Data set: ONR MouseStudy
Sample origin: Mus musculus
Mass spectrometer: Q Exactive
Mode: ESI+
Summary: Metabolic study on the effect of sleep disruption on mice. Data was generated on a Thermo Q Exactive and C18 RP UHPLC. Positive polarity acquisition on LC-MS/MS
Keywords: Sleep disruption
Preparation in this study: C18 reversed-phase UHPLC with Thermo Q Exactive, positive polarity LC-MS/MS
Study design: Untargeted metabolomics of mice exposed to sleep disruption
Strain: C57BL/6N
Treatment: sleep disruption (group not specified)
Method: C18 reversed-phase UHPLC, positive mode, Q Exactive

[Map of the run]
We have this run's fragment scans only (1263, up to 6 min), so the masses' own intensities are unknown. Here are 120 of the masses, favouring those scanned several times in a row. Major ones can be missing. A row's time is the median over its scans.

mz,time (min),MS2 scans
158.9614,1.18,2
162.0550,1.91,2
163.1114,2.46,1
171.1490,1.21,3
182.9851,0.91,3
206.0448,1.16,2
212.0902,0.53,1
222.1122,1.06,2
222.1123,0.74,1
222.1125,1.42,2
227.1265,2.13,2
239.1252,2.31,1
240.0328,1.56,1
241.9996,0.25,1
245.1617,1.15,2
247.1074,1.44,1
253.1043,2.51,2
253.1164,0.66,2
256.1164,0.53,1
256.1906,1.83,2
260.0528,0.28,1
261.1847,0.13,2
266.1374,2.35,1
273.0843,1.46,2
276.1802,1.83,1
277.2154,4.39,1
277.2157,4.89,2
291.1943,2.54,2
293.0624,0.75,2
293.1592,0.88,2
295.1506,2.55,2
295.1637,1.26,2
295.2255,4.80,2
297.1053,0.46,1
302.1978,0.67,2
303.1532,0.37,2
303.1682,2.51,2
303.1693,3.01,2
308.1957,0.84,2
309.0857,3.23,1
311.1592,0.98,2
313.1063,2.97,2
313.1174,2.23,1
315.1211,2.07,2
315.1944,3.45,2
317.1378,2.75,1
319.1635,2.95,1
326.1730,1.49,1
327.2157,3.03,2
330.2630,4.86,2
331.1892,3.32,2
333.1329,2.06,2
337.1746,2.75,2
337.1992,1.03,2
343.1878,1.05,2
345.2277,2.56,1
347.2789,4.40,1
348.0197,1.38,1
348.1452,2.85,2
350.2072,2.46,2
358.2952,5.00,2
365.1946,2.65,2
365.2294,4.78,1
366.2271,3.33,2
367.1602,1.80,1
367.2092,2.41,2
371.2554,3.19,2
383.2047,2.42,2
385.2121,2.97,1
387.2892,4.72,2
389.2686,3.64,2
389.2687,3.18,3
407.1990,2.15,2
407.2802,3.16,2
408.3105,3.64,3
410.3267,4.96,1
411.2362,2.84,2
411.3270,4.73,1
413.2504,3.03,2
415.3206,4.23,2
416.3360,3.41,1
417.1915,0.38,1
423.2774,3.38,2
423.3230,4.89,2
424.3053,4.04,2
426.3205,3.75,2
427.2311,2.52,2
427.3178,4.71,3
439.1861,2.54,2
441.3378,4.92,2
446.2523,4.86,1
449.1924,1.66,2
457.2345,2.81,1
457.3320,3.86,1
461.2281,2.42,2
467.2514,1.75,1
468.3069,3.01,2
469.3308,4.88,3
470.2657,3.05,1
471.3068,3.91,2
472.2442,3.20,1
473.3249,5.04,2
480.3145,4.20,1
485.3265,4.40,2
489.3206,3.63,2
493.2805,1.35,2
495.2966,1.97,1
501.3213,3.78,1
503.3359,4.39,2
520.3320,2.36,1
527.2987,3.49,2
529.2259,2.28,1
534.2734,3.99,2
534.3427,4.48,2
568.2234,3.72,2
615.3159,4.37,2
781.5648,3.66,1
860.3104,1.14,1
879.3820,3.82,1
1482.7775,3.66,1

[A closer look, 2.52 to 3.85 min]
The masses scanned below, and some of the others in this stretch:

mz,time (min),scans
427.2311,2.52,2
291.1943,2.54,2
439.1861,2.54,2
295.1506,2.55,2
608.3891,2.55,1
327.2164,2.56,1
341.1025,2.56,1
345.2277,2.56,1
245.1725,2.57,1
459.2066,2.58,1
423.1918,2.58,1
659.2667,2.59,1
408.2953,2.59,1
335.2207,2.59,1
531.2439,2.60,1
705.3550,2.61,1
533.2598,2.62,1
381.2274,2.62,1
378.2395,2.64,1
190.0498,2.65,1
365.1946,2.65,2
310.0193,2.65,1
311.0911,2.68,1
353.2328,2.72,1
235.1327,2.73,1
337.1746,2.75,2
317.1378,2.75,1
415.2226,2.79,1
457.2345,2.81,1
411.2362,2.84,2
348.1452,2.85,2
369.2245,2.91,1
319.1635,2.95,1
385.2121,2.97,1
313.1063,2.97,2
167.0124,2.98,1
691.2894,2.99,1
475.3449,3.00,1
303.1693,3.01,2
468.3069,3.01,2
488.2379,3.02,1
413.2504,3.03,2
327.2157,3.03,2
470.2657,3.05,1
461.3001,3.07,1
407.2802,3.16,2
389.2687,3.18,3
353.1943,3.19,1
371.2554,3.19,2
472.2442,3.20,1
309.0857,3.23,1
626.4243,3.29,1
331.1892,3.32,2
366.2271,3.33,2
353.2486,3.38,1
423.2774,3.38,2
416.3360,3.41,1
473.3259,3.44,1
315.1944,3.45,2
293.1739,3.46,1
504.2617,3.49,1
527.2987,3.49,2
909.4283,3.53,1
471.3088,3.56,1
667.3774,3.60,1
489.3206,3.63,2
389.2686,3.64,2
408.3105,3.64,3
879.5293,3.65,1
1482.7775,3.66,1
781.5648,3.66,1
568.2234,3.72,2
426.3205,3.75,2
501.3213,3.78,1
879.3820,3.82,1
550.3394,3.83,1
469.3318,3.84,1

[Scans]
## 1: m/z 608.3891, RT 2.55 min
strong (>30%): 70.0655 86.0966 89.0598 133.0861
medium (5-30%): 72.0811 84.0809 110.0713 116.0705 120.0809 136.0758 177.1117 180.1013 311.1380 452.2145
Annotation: Ion formula probably C26H58NO14+.
Annotated peaks: m/z 89.0598 C4H9O2+; m/z 133.0861 C6H13O3+; m/z 177.1117 C8H17O4+; m/z 180.1013 C10H14NO2+; m/z 311.1380 C15H21NO6+•

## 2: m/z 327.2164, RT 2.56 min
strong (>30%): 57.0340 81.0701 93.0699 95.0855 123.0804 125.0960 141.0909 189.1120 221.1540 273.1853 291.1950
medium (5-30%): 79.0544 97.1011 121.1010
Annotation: Formula only (level 4): ion C18H31O5+; adduct uncertain.
Annotated peaks: m/z 57.0340 C3H5O+; m/z 79.0544 C6H7+; m/z 81.0701 C6H9+; m/z 93.0699 C7H9+; m/z 95.0855 C7H11+; m/z 97.1011 C7H13+; m/z 123.0804 C8H11O+; m/z 125.0960 C8H13O+; m/z 141.0909 C8H13O2+; m/z 189.1120 C9H17O4+; m/z 221.1540 C14H21O2+; m/z 273.1853 C18H25O2+ (loss of 3 H2O); m/z 291.1950 C18H27O3+ (loss of 2 H2O)

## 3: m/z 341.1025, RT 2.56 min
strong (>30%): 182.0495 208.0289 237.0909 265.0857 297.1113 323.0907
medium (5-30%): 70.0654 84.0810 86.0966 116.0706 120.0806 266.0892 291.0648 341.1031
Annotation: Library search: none. No formula scored well. Mass differences fit H2O to 323.0907. Fragments with one fitting formula: 120.0806 C8H10N+, 116.0706 C5H10NO2+, 86.0966 C5H12N+, 84.0810 C5H10N+, 70.0654 C4H8N+.

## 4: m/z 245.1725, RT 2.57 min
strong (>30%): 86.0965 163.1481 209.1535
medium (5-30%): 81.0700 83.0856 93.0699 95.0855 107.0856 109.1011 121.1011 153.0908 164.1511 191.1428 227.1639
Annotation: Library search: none. No formula scored well. Fragments with one fitting formula: 86.0965 C5H12N+.

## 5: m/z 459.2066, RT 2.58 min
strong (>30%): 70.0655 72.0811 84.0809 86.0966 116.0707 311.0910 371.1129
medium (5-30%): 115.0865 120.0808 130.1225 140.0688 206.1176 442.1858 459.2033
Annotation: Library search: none. No formula scored well. Fragments with one fitting formula: 120.0808 C8H10N+, 116.0707 C5H10NO2+, 115.0865 C5H11N2O+, 86.0966 C5H12N+, 84.0809 C5H10N+, 72.0811 C4H10N+, 70.0655 C4H8N+.

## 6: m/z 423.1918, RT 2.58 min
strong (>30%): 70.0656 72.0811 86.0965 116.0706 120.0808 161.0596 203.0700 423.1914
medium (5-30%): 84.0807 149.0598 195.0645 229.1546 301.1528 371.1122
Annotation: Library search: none. Ranked ion formulas (unconfirmed): C24H27N2O5+, score 0.24. Fragments with one fitting formula: 120.0808 C8H10N+, 116.0706 C5H10NO2+, 86.0965 C5H12N+, 84.0807 C5H10N+, 72.0811 C4H10N+, 70.0656 C4H8N+.

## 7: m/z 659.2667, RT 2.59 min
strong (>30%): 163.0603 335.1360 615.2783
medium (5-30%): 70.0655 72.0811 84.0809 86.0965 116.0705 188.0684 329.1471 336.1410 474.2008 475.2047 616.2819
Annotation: Ion formula probably C33H40N4NaO9+. Likely class: Tetrapyrroles and derivatives.
Annotated peaks: m/z 70.0655 C4H8N+; m/z 72.0811 C4H10N+; m/z 84.0809 C5H10N+; m/z 86.0965 C5H12N+; m/z 116.0705 C5H10NO2+; m/z 188.0684 C9H11NNaO2+; m/z 615.2783 C32H40N4NaO7+ (loss of CO2)

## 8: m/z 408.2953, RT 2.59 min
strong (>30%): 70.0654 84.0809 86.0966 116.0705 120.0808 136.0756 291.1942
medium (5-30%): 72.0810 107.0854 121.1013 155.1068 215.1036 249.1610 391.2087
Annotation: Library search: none. Ranked ion formulas (unconfirmed): C20H42NO7+, score 0.42. Fragments with one fitting formula: 120.0808 C8H10N+, 116.0705 C5H10NO2+, 107.0854 C8H11+, 86.0966 C5H12N+, 84.0809 C5H10N+, 72.0810 C4H10N+, 70.0654 C4H8N+.

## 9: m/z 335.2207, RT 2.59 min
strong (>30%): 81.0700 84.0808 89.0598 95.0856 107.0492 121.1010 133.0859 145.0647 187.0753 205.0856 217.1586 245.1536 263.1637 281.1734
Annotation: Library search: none. No formula scored well. Fragments with one fitting formula: 95.0856 C7H11+, 89.0598 C4H9O2+, 84.0808 C5H10N+, 81.0700 C6H9+.

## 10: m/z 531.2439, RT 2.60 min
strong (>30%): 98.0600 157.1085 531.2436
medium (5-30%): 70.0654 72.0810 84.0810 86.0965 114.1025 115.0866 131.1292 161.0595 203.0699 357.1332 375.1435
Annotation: Ion formula probably C26H35N4O8+.
Annotated peaks: m/z 70.0654 C4H8N+; m/z 72.0810 C4H10N+; m/z 84.0810 C5H10N+; m/z 86.0965 C5H12N+; m/z 98.0600 C5H8NO+; m/z 114.1025 C5H12N3+; m/z 115.0866 C5H11N2O+; m/z 131.1292 C5H15N4+; m/z 157.1085 C6H13N4O+; m/z 161.0595 C10H9O2+; m/z 203.0699 C12H11O3+; m/z 357.1332 C20H21O6+; m/z 375.1435 C20H23O7+; m/z 531.2436 C26H35N4O8+ precursor

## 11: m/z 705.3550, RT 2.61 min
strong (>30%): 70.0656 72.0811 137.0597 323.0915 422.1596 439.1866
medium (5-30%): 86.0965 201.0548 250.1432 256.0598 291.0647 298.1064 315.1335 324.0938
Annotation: Ion formula probably C38H49N4O9+.
Annotated peaks: m/z 70.0656 C4H8N+; m/z 72.0811 C4H10N+; m/z 86.0965 C5H12N+; m/z 137.0597 C8H9O2+; m/z 201.0548 C12H9O3+; m/z 250.1432 C14H20NO3+; m/z 256.0598 C14H10NO4+; m/z 298.1064 C17H16NO4+; m/z 315.1335 C17H19N2O4+; m/z 422.1596 C24H24NO6+; m/z 439.1866 C24H27N2O6+

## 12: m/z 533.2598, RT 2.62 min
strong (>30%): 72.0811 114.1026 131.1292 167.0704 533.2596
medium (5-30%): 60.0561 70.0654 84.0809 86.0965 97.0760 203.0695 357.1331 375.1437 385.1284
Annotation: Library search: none. Ranked ion formulas (unconfirmed): C26H37N4O8+, score 0.37. Fragments with one fitting formula: 131.1292 C5H15N4+, 97.0760 C5H9N2+, 86.0965 C5H12N+, 84.0809 C5H10N+, 72.0811 C4H10N+, 70.0654 C4H8N+.

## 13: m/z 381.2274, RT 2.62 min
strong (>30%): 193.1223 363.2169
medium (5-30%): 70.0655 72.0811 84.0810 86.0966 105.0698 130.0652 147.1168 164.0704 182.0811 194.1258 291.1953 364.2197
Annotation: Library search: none. Ranked ion formulas (unconfirmed): C22H29N4O2+, score 0.44. Mass differences fit H2O to 363.2169. Fragments with one fitting formula: 147.1168 C11H15+, 130.0652 C9H8N+, 105.0698 C8H9+, 86.0966 C5H12N+, 84.0810 C5H10N+, 72.0811 C4H10N+, 70.0655 C4H8N+.

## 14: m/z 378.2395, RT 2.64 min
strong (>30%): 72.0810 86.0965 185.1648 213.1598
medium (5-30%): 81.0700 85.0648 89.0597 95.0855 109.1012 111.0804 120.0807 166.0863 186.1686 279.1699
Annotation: C20H32N3O4+; most likely C20H31N3O4 as [M+H]+. No structure assigned. This scan alone may not settle the call.
Ranked candidates for C20H31N3O4 [M+H]+: Val-Leu-Phe, CC(C)CC(NC(=O)C(N)C(C)C)C(=O)NC(Cc1ccccc1)C(=O)O: 13%; Val-Ile-Phe, CCC(C)C(NC(=O)C(N)C(C)C)C(=O)NC(Cc1ccccc1)C(=O)O: 6%; not listed: 81%
Annotated peaks: m/z 72.0810 C4H10N+; m/z 81.0700 C6H9+; m/z 85.0648 C5H9O+; m/z 86.0965 C5H12N+; m/z 95.0855 C7H11+; m/z 109.1012 C8H13+; m/z 111.0804 C7H11O+; m/z 120.0807 C8H10N+; m/z 166.0863 C9H12NO2+; m/z 185.1648 C10H21N2O+; m/z 213.1598 C11H21N2O2+; m/z 279.1699 C15H23N2O3+ (loss of C5H9NO)

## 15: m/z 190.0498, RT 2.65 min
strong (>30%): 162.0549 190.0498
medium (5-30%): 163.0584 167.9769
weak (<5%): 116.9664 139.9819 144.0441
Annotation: Likely Kynurenic acid, O=C(O)c1cc(=O)c2ccccc2[nH]1 or a close isomer (C10H7NO3, [M+H]+). Likely class: Quinolines and derivatives.
Ranked candidates for C10H7NO3 [M+H]+: Kynurenic acid, O=C(O)c1cc(=O)c2ccccc2[nH]1: 38%; not listed: 62%
Annotated peaks: m/z 162.0549 C9H8NO2+ (loss of CO); m/z 190.0498 C10H8NO3+ precursor

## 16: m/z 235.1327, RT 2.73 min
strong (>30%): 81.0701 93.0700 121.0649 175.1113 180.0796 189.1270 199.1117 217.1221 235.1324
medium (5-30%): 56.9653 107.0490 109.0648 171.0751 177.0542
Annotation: Composition C14H19O3+; not identified further.
Annotated peaks: m/z 81.0701 C6H9+; m/z 93.0700 C7H9+; m/z 107.0490 C7H7O+; m/z 109.0648 C7H9O+; m/z 121.0649 C8H9O+; m/z 175.1113 C12H15O+ (loss of C2H4O2); m/z 177.0542 C10H9O3+ (loss of C4H10); m/z 189.1270 C13H17O+ (loss of CH2O2); m/z 199.1117 C14H15O+ (loss of 2 H2O); m/z 217.1221 C14H17O2+ (loss of H2O); m/z 235.1324 C14H19O3+ precursor

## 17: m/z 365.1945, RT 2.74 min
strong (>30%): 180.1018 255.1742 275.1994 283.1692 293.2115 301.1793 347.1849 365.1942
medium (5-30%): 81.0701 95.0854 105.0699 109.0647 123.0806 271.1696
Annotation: Formula only (level 4): ion C20H29O6+; adduct uncertain.
Annotated peaks: m/z 81.0701 C6H9+; m/z 95.0854 C7H11+; m/z 105.0699 C8H9+; m/z 109.0647 C7H9O+; m/z 123.0806 C8H11O+; m/z 255.1742 C18H23O+; m/z 271.1696 C18H23O2+ (loss of C2H6O4); m/z 275.1994 C18H27O2+ (loss of C2H2O4); m/z 283.1692 C19H23O2+; m/z 293.2115 C18H29O3+ (loss of C2O3); m/z 301.1793 C19H25O3+ (loss of CH2O2 + H2O); m/z 347.1849 C20H27O5+ (loss of H2O); m/z 365.1942 C20H29O6+ precursor

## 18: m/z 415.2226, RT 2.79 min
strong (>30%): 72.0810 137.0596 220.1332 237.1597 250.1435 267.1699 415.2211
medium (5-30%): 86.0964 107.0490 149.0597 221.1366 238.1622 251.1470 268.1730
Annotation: C23H31N2O5+; most likely C23H30N2O5 as [M+H]+. No structure assigned.
Ranked candidates for C23H30N2O5 [M+H]+: COc1cc(CCC(=O)NCCCCNC(=O)CCc2ccc(O)cc2)ccc1O (in silico): 21%; not listed: 79%
Annotated peaks: m/z 72.0810 C4H10N+; m/z 86.0964 C5H12N+; m/z 107.0490 C7H7O+; m/z 137.0596 C8H9O2+; m/z 149.0597 C9H9O2+; m/z 220.1332 C13H18NO2+; m/z 237.1597 C13H21N2O2+; m/z 250.1435 C14H20NO3+; m/z 267.1699 C14H23N2O3+; m/z 415.2211 C23H31N2O5+ precursor

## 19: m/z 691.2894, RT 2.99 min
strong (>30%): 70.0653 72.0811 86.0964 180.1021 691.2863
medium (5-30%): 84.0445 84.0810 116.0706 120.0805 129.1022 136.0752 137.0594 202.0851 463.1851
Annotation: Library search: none. No formula scored well. Fragments with one fitting formula: 120.0805 C8H10N+, 116.0706 C5H10NO2+, 86.0964 C5H12N+, 84.0810 C5H10N+, 84.0445 C4H6NO+, 72.0811 C4H10N+, 70.0653 C4H8N+.

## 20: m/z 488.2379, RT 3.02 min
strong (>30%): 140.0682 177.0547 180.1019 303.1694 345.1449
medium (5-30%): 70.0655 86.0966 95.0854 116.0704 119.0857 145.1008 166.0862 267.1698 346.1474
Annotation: Ion formula probably C20H34N5O9+. This spectrum alone may not be enough to confirm it.
Ranked candidates for C20H33N5O9 [M+H]+: CC(C)CC(NC(=O)CN)C(=O)N1CC(O)CC1C(=O)NCC(=O)NC(CCC(=O)O)C(=O)O: 15%; not listed: 85%
Annotated peaks: m/z 70.0655 C4H8N+; m/z 86.0966 C5H12N+; m/z 95.0854 C7H11+; m/z 116.0704 C5H10NO2+; m/z 119.0857 C9H11+; m/z 140.0682 C5H8N4O+•; m/z 145.1008 C11H13+; m/z 166.0862 C9H12NO2+; m/z 177.0547 C10H9O3+; m/z 180.1019 C10H14NO2+; m/z 267.1698 C14H23N2O3+; m/z 303.1694 C17H23N2O3+; m/z 345.1449 C18H21N2O5+

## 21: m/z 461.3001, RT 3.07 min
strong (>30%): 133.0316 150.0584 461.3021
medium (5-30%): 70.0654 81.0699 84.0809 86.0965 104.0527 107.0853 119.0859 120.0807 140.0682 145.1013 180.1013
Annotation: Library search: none. No formula scored well. Fragments with one fitting formula: 145.1013 C11H13+, 120.0807 C8H10N+, 119.0859 C9H11+, 107.0853 C8H11+, 86.0965 C5H12N+, 84.0809 C5H10N+, 81.0699 C6H9+, 70.0654 C4H8N+.

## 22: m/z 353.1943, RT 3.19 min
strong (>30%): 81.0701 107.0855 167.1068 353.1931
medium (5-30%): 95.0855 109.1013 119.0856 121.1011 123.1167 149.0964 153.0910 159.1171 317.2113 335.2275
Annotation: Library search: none. No formula scored well. Fragments with one fitting formula: 159.1171 C12H15+, 149.0964 C10H13O+, 123.1167 C9H15+, 119.0856 C9H11+, 109.1013 C8H13+, 107.0855 C8H11+, 95.0855 C7H11+, 81.0701 C6H9+.

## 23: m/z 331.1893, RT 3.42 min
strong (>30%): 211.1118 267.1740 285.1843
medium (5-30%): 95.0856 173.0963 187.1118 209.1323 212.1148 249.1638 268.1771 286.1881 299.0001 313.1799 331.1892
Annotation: [M+H]+ of C20H26O4; a weak lead is 15-Hydroxy-7-oxodehydroabietic acid, CC(C)(O)c1ccc2c(c1)C(=O)CC1C(C)(C(=O)O)CCCC21C or something close to it. Likely class: Prenol lipids.
Ranked candidates for C20H26O4 [M+H]+: 15-Hydroxy-7-oxodehydroabietic acid, CC(C)(O)c1ccc2c(c1)C(=O)CC1C(C)(C(=O)O)CCCC21C: 12%; C=C(CO)c1ccc2c(c1)C(O)CC1C(C)(C(=O)O)CCCC21C: 12%; not listed: 76%
Annotated peaks: m/z 95.0856 C7H11+; m/z 173.0963 C12H13O+; m/z 187.1118 C13H15O+; m/z 209.1323 C16H17+; m/z 211.1118 C15H15O+; m/z 249.1638 C19H21+; m/z 267.1740 C19H23O+ (loss of CH2O2 + H2O); m/z 285.1843 C19H25O2+ (loss of CH2O2); m/z 313.1799 C20H25O3+ (loss of H2O); m/z 331.1892 C20H27O4+ precursor

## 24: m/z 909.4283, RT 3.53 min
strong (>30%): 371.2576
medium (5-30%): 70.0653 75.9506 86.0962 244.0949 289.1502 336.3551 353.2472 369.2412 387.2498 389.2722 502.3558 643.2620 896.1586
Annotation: Ion formula probably C50H61N4O12+. This ion alone may not settle the call.
Annotated peaks: m/z 70.0653 C4H8N+; m/z 86.0962 C5H12N+; m/z 289.1502 C11H21N4O5+; m/z 353.2472 C24H33O2+; m/z 369.2412 C24H33O3+; m/z 371.2576 C24H35O3+; m/z 387.2498 C19H35N2O6+

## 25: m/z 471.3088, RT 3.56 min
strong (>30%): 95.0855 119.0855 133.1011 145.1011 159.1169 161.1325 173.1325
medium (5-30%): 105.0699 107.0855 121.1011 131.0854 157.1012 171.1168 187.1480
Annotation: C29H43O5+; most likely C29H42O5 as [M+H]+. No structure assigned.
Annotated peaks: m/z 95.0855 C7H11+; m/z 105.0699 C8H9+; m/z 107.0855 C8H11+; m/z 119.0855 C9H11+; m/z 131.0854 C10H11+; m/z 133.1011 C10H13+; m/z 145.1011 C11H13+; m/z 157.1012 C12H13+; m/z 159.1169 C12H15+; m/z 161.1325 C12H17+; m/z 171.1168 C13H15+; m/z 173.1325 C13H17+; m/z 187.1480 C14H19+

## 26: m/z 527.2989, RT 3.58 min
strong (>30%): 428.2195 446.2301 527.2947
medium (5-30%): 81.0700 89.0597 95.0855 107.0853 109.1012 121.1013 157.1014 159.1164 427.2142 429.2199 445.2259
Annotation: Ion formula probably C29H44NaO7+.
Annotated peaks: m/z 81.0700 C6H9+; m/z 95.0855 C7H11+; m/z 107.0853 C8H11+; m/z 109.1012 C8H13+; m/z 157.1014 C12H13+; m/z 159.1164 C12H15+; m/z 428.2195 C23H33NaO6+•; m/z 527.2947 C29H44NaO7+ precursor

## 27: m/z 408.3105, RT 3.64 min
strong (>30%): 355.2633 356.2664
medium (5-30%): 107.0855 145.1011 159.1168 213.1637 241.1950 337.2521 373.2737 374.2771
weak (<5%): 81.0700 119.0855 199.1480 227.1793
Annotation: [M+NH4]+ of C24H38O4; a weak lead is 7alpha-hydroxy-3-oxo-5beta-cholan-24-oate, CC(CCC(=O)O)C1CCC2C3C(O)CC4CC(=O)CCC4(C)C3CCC12C or something close to it. Likely class: Steroids and steroid derivatives.
Annotated peaks: m/z 81.0700 C6H9+; m/z 107.0855 C8H11+; m/z 119.0855 C9H11+; m/z 145.1011 C11H13+; m/z 159.1168 C12H15+; m/z 199.1480 C15H19+; m/z 213.1637 C16H21+; m/z 337.2521 C24H33O+; m/z 355.2633 C24H35O2+ (loss of 2 H2O + NH3); m/z 373.2737 C24H37O3+ (loss of H2O + NH3)

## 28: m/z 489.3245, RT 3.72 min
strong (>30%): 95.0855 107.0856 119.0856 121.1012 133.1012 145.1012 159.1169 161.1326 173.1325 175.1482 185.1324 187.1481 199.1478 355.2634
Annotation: C29H45O6+; most likely C29H44O6 as [M+H]+. No structure assigned.
Ranked candidates for C29H44O6 [M+H]+: CC1(C)CCC2(C(=O)O)CCC3=C(CCC4C3(C)CCC3C4(C)CC(O)C(O)C3(C)C(=O)O)C2C1: 16%; not listed: 84%
Annotated peaks: m/z 95.0855 C7H11+; m/z 107.0856 C8H11+; m/z 119.0856 C9H11+; m/z 133.1012 C10H13+; m/z 145.1012 C11H13+; m/z 159.1169 C12H15+; m/z 161.1326 C12H17+; m/z 173.1325 C13H17+; m/z 175.1482 C13H19+; m/z 185.1324 C14H17+; m/z 187.1481 C14H19+; m/z 199.1478 C15H19+; m/z 355.2634 C24H35O2+

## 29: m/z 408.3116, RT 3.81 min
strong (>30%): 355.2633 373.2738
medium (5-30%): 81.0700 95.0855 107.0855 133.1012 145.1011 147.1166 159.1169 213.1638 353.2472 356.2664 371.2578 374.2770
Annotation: C24H42NO4+; most likely C24H38O4 as [M+NH4]+. No structure assigned. Likely class: Steroids and steroid derivatives.
Ranked candidates for C24H38O4 [M+NH4]+: Apocholic acid, CC(CCC(=O)O)C1CCC2=C3CCC4CC(O)CCC4(C)C3CC(O)C21C: 27%; 7alpha-hydroxy-3-oxo-5beta-cholan-24-oate, CC(CCC(=O)O)C1CCC2C3C(O)CC4CC(=O)CCC4(C)C3CCC12C: 16%; not listed: 57%
Annotated peaks: m/z 81.0700 C6H9+; m/z 95.0855 C7H11+; m/z 107.0855 C8H11+; m/z 133.1012 C10H13+; m/z 145.1011 C11H13+; m/z 147.1166 C11H15+; m/z 159.1169 C12H15+; m/z 213.1638 C16H21+; m/z 355.2633 C24H35O2+ (loss of 2 H2O + NH3); m/z 373.2738 C24H37O3+ (loss of H2O + NH3)

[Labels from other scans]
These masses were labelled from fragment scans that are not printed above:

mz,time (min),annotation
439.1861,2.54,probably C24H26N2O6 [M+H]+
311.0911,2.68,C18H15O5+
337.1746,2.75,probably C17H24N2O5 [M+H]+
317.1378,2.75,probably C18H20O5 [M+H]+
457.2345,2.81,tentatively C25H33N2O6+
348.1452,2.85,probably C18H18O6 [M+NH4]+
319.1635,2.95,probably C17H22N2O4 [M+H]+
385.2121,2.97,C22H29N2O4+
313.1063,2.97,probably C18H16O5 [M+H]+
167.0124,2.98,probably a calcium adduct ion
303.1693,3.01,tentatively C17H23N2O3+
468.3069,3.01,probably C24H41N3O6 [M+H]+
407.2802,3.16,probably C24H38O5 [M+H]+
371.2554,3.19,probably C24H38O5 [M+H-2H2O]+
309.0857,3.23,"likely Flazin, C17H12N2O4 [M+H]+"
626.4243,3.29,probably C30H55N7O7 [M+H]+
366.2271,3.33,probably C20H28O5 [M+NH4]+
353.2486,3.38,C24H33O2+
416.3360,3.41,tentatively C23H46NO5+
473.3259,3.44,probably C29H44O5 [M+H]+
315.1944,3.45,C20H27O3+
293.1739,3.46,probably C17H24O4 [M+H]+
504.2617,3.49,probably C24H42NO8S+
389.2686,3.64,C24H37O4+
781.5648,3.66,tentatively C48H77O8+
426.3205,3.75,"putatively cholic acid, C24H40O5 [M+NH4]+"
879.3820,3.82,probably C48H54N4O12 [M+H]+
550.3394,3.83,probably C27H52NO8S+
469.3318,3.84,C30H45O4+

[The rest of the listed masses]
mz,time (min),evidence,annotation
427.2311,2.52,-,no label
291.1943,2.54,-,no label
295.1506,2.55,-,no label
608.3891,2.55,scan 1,tentatively C26H58NO14+
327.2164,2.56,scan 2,C18H31O5+
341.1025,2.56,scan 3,no label
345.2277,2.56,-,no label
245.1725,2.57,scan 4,no label
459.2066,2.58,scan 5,no label
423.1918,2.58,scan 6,no label
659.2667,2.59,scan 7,tentatively C33H40N4NaO9+
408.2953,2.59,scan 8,no label
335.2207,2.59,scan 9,no label
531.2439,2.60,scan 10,tentatively C26H35N4O8+
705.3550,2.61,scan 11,tentatively C38H49N4O9+
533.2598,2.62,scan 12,no label
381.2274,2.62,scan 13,no label
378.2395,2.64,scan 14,probably C20H31N3O4 [M+H]+
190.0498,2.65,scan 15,"likely Kynurenic acid or an isomer, C10H7NO3 [M+H]+"
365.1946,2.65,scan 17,C20H29O6+
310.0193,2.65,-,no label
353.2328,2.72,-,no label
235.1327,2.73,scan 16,C14H19O3+
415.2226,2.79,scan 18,probably C23H30N2O5 [M+H]+
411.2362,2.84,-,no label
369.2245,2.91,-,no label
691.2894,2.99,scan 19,no label
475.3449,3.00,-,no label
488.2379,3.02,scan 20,tentatively C20H34N5O9+
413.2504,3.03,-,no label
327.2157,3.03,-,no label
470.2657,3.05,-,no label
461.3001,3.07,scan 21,no label
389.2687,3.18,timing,probably [M+H-H2O]+ of the molecule that gives 407.2802 (C24H38O5)
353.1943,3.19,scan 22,no label
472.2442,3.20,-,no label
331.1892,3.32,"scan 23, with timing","tentatively 15-Hydroxy-7-oxodehydroabietic acid or an isomer, C20H26O4 [M+H]+, though it may just be [M+H-H2O]+ of the molecule that gives 366.2271 (C20H28O5)"
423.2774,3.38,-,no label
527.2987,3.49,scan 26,tentatively C29H44NaO7+
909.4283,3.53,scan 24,tentatively C50H61N4O12+
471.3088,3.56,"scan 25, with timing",probably [M+H-H2O]+ of the molecule that gives 489.3206 (C29H44O6)
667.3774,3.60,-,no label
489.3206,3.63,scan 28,probably C29H44O6 [M+H]+
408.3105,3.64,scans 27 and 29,"tentatively 7alpha-hydroxy-3-oxo-5beta-cholan-24-oate or an isomer, C24H38O4 [M+NH4]+"
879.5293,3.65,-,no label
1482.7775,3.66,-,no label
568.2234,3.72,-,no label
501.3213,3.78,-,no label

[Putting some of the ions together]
- At 3.16 min, 2 masses probably come from one molecule, C24H38O5: 407.2802 [M+H]+ and 389.2687 [M+H-H2O]+.
- At 3.63 min, 2 masses probably come from one molecule, C29H44O6: 489.3206 [M+H]+ and 471.3088 [M+H-H2O]+.